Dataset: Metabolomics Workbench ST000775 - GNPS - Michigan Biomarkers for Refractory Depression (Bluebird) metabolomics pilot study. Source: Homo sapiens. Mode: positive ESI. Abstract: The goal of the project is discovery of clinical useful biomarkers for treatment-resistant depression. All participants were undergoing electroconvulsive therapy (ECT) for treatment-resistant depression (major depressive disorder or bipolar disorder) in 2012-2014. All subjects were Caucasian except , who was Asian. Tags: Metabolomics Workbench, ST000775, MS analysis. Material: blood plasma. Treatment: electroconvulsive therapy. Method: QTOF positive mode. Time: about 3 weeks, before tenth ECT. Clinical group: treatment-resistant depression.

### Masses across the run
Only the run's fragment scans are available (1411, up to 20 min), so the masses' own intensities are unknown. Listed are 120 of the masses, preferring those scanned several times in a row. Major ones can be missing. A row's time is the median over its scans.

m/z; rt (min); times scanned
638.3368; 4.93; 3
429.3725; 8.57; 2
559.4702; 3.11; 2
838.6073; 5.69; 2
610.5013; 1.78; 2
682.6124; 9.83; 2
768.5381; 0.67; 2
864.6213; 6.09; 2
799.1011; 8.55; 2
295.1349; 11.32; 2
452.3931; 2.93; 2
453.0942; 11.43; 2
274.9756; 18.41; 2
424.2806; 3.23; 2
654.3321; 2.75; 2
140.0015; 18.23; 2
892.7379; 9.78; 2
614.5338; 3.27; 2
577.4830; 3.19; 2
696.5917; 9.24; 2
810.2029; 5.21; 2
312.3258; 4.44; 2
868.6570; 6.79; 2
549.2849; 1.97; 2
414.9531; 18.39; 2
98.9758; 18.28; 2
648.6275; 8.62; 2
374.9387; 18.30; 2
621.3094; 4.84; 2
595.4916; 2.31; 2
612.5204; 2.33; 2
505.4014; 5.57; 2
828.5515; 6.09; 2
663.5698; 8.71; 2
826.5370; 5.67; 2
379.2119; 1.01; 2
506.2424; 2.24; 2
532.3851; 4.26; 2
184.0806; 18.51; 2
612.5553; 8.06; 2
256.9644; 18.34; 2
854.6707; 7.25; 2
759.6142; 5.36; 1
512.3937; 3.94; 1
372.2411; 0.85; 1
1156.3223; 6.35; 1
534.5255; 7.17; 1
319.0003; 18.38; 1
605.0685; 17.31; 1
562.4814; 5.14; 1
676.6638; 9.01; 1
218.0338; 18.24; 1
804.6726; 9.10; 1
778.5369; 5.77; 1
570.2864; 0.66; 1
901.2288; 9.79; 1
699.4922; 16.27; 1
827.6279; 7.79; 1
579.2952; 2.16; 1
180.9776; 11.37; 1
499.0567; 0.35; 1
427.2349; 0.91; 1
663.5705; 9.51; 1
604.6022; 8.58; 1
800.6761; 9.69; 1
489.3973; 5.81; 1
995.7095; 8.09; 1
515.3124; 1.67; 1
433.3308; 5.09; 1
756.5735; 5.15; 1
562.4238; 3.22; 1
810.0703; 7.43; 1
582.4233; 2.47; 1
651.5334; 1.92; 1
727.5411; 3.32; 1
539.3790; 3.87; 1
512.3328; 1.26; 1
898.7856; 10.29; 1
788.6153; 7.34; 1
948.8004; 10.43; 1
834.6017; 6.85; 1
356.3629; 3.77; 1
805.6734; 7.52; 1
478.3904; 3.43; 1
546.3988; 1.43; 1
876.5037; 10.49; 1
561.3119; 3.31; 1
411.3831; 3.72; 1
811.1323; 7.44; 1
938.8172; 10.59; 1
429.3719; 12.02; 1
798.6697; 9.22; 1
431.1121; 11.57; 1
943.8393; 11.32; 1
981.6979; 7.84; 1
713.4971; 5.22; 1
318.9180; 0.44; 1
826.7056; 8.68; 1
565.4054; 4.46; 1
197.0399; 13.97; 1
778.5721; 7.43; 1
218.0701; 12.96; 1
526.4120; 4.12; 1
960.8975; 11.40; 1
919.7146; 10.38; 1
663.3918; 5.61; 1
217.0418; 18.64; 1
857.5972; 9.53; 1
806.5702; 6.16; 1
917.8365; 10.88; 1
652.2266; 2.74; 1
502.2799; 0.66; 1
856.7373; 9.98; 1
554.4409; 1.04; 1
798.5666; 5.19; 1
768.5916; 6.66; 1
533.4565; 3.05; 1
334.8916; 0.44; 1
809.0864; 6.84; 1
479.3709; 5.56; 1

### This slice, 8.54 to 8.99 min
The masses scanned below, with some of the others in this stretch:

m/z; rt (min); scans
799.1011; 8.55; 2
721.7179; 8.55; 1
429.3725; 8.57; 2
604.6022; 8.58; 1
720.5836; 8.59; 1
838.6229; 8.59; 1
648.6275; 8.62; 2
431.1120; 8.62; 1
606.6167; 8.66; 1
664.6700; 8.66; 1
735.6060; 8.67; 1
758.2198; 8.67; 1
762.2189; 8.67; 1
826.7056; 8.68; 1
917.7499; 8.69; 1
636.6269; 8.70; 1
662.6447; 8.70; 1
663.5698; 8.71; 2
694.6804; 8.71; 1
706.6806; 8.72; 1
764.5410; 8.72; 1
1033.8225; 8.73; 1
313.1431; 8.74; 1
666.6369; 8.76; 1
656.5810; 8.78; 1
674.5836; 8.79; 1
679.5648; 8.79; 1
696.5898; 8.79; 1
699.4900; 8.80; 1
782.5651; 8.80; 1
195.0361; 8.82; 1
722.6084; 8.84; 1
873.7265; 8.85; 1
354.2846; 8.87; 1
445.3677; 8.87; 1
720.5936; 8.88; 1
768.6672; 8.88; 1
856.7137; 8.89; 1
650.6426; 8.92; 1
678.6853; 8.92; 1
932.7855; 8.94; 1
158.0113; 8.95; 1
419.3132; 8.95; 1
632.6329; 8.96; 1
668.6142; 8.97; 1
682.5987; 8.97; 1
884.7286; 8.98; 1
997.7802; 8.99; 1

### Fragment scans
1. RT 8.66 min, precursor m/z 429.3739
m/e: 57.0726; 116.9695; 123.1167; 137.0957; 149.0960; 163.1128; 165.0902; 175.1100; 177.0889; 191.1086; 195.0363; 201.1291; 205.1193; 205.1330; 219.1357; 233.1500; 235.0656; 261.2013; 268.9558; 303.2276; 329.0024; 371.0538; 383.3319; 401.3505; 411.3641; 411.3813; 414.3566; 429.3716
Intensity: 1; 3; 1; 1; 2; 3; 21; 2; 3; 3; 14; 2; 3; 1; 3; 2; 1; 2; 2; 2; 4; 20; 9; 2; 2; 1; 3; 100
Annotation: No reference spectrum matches. Formula: undetermined. Neutral losses: H2O to 411.3641, C2H6O to 383.3319. Small ions: 163.1128 C11H15O+, 123.1167 C9H15+.

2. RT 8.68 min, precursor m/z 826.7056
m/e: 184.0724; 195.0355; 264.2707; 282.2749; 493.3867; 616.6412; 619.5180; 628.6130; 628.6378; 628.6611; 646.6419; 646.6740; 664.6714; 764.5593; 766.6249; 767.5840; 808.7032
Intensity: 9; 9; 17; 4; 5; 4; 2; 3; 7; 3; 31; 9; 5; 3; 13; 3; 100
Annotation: Fragment formulas: 808.7032 C49H94NO7+, 628.6378 C43H82NO+, 264.2707 C18H34N+. C49H96NO8+; most likely C49H95NO8 as [M+H]+. No structure assigned. Likely class: Sphingolipids.

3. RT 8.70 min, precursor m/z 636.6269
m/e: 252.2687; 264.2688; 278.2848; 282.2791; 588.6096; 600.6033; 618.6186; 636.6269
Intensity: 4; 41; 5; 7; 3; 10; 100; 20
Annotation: Assigned ions: 618.6186 C41H80NO2+, 282.2791 C18H36NO+, 264.2688 C18H34N+. ceramide; Cer 18:1;O2/23:0; C41H81NO3; [M+H]+.

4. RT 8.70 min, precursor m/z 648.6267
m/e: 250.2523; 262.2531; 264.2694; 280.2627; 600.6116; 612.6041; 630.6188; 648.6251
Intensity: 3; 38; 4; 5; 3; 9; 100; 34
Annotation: The ion is C42H82NO3+. Likely class: Sphingolipids.

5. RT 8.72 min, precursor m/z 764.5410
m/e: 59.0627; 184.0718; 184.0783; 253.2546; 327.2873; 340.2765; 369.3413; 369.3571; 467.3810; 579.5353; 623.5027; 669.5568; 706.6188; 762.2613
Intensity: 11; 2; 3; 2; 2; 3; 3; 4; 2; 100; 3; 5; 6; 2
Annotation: [M+H]+ of PS 34:0, C40H78NO10P (rule-based lipid annotation). Sum composition; the individual chains are not resolved.

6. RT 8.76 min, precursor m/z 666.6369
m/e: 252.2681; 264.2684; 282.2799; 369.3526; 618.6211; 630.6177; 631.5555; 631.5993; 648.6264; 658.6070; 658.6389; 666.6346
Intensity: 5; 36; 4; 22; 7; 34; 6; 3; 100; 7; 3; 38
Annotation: Peaks explained: 648.6264 C42H82NO3+, 630.6177 C42H80NO2+, 618.6211 C41H80NO2+, 282.2799 C18H36NO+, 264.2684 C18H34N+, 252.2681 C17H34N+. [M+H]+ of Cer 42:1;O3, C42H83NO4.

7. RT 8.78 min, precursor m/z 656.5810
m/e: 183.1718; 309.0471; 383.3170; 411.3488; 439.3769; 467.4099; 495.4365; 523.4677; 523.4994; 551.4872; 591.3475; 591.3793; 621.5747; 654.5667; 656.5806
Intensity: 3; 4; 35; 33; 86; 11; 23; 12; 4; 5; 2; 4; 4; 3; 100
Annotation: Assigned ions: 467.4099 C29H55O4+, 439.3769 C27H51O4+, 411.3488 C25H47O4+, 383.3170 C23H43O4+. Level 3: TG 36:0 | C39H74O6 | [M+NH4]+. Sum composition; the individual chains are not resolved.

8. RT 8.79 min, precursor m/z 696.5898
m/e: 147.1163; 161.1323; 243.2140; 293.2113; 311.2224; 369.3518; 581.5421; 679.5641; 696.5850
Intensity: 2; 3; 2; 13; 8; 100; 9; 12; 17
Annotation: Assigned product ions: 679.5641 C45H75O4+, 369.3518 C27H45+, 311.2224 C18H31O4+, 293.2113 C18H29O3+. C45H78NO4+; most likely C45H74O4 as [M+NH4]+. No structure assigned. Likely class: Steroids and steroid derivatives.

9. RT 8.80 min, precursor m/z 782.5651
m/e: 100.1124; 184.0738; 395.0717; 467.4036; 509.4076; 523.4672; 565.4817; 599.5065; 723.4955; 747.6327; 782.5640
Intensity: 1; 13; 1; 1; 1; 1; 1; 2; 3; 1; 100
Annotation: Peaks explained: 723.4955 C39H73NaO8P+, 599.5065 C39H67O4+. The ion is C42H82NNaO8P+. Likely class: Glycerophospholipids.

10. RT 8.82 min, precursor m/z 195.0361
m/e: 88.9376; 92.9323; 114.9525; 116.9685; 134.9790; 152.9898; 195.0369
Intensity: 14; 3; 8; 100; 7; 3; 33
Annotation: Reads as inorganic or metal-containing ion.

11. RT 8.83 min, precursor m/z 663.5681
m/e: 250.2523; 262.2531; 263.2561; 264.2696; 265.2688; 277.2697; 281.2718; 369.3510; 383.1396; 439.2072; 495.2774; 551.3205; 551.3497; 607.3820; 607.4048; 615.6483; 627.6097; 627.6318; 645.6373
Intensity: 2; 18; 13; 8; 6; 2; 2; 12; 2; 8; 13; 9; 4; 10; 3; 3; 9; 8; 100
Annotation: Best ion formula, uncertain: C45H75O3+. The call may need more than this one scan. Much of the strong signal is not assigned to this ion.

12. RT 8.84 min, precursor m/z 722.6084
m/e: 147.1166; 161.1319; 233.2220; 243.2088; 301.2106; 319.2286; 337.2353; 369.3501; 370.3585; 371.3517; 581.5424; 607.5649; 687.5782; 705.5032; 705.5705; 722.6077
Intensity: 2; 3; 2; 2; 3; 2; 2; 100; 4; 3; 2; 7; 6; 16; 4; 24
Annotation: Assigned product ions: 607.5649 C39H75O4+, 369.3501 C27H45+. Likely the lipid CE 20:4;O2 (C47H76O4, [M+NH4]+).

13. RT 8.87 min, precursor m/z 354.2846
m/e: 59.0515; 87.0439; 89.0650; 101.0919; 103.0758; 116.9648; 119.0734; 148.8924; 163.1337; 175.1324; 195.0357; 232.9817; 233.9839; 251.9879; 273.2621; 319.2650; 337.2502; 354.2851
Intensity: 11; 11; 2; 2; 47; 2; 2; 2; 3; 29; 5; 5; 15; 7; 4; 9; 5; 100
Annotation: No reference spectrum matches. Formula: undetermined. Small ions: 163.1337 C8H19O3+, 103.0758 C5H11O2+, 87.0439 C4H7O2+.

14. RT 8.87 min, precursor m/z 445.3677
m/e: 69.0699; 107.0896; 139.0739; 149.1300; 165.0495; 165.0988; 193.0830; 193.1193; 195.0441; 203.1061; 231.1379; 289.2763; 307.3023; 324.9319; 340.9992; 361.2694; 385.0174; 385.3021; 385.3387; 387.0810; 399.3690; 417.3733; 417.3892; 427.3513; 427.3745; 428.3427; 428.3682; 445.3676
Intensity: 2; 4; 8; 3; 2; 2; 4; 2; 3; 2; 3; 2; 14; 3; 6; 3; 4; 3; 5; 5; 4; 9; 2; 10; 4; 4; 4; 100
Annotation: Best ion formula, uncertain: C29H49O3+. A better scan would help confirm this.

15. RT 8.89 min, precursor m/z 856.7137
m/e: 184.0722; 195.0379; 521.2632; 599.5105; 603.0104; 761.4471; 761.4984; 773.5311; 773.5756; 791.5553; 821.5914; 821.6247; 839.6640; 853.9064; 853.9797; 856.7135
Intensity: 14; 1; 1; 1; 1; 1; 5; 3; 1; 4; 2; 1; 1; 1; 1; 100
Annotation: Lipid: PC O-42:2 (C50H98NO7P, [M+H]+).

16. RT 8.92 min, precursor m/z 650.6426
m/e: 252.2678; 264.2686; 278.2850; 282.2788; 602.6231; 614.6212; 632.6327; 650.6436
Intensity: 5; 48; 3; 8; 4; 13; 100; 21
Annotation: Assigned ions: 632.6327 C42H82NO2+, 614.6212 C42H80NO+, 264.2686 C18H34N+. The fragments point to ceramide: Cer 18:1;O2/24:0, C42H83NO3, [M+H]+.

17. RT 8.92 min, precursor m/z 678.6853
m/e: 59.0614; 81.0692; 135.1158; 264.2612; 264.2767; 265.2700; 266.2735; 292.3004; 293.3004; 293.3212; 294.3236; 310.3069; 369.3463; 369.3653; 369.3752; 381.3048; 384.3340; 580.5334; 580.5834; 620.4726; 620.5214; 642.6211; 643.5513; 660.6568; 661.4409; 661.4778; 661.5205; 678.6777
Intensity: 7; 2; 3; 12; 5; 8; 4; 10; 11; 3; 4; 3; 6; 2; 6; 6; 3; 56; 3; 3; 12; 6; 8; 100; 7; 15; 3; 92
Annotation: Reads as inorganic or metal-containing ion. A better scan would help confirm this.

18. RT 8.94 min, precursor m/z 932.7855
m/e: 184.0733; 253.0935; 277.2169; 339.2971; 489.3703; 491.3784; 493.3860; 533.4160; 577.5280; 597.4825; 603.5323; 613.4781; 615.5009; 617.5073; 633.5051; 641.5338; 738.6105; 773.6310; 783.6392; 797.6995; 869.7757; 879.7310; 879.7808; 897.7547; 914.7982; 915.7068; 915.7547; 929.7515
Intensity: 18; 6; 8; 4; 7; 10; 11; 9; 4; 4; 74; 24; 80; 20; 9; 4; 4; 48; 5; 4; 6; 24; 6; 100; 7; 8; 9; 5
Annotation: Fragments: 897.7547 C57H101O7+, 773.6310 C48H85O7+, 615.5009 C39H67O5+, 493.3860 C37H49+. Best ion formula, uncertain: C57H106NO8+.

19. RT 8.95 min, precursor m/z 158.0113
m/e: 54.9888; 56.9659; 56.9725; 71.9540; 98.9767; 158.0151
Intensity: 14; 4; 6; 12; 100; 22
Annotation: Reads as inorganic or metal-containing ion.

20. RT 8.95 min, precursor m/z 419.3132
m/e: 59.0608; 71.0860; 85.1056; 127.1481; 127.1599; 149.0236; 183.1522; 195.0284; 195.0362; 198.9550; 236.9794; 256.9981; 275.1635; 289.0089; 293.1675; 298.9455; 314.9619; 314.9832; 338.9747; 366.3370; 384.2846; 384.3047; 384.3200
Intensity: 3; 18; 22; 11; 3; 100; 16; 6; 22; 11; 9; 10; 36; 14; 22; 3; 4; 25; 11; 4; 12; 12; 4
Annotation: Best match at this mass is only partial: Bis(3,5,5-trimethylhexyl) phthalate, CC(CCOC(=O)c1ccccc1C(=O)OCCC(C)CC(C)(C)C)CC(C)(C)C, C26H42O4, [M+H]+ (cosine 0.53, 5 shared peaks). Tentative formulas, best first: C26H43O4+, score 0.12. Small ions: 127.1481 C9H19+, 71.0860 C5H11+.

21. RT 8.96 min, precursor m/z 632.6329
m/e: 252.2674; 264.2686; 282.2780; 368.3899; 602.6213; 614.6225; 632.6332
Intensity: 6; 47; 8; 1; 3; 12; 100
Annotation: Elutes with scan 16, and the two masses fit one molecule, C42H83NO3, as [M+H]+ there and [M+H-H2O]+ here. That would make the ion C42H82NO2+.

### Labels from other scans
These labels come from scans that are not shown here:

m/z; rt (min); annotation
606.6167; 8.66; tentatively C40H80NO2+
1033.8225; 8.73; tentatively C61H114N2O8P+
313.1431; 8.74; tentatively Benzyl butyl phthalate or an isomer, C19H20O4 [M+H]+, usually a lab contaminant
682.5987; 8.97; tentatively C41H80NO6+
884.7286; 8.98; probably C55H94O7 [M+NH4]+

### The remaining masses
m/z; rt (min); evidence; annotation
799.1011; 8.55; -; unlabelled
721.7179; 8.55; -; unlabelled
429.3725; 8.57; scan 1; unlabelled
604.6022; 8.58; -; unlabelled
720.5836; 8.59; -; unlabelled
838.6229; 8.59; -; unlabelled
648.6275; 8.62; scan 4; C42H82NO3+
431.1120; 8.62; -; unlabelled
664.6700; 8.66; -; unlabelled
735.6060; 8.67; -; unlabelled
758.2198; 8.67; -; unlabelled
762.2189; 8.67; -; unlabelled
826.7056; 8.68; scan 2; probably C49H95NO8 [M+H]+
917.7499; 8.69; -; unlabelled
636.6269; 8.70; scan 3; Cer 18:1;O2/23:0, C41H81NO3 [M+H]+
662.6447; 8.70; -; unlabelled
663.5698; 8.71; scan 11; tentatively C45H75O3+ (the spectrum may be mixed)
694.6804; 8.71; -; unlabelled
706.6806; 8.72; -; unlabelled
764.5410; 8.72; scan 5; PS 34:0, C40H78NO10P [M+H]+
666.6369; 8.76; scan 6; Cer 42:1;O3, C42H83NO4 [M+H]+
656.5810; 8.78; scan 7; TG 36:0, C39H74O6 [M+NH4]+
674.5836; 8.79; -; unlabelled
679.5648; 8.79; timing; probably [M+H]+ of the molecule that gives 696.5898 (C45H74O4)
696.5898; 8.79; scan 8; probably C45H74O4 [M+NH4]+
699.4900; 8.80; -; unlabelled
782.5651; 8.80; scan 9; C42H82NNaO8P+
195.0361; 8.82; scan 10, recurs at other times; probably an inorganic or metal-containing ion (perhaps background, or a peak's tail)
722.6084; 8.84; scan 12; likely CE 20:4;O2, C47H76O4 [M+NH4]+
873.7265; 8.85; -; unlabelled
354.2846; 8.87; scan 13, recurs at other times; unlabelled (perhaps background, or a peak's tail)
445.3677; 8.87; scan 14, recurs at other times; tentatively C29H49O3+ (perhaps background, or a peak's tail)
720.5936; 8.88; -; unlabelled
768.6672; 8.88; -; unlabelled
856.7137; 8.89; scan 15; PC O-42:2, C50H98NO7P [M+H]+
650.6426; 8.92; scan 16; Cer 18:1;O2/24:0, C42H83NO3 [M+H]+
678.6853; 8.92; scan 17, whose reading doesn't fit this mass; unlabelled
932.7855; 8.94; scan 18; tentatively C57H106NO8+
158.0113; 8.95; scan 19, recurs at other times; probably an inorganic or metal-containing ion (perhaps background, or a peak's tail)
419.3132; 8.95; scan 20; unlabelled
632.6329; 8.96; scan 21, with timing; probably [M+H-H2O]+ of the molecule that gives 650.6426 (Cer 18:1;O2/24:0)
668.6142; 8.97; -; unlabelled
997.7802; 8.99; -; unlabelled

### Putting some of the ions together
- At 8.79 min, 2 masses probably come from one molecule, C45H74O4: 696.5898 [M+NH4]+ and 679.5648 [M+H]+.
- At 8.92 min, 2 masses probably come from one molecule, Cer 18:1;O2/24:0 (C42H83NO3): 650.6426 [M+H]+ and 632.6329 [M+H-H2O]+.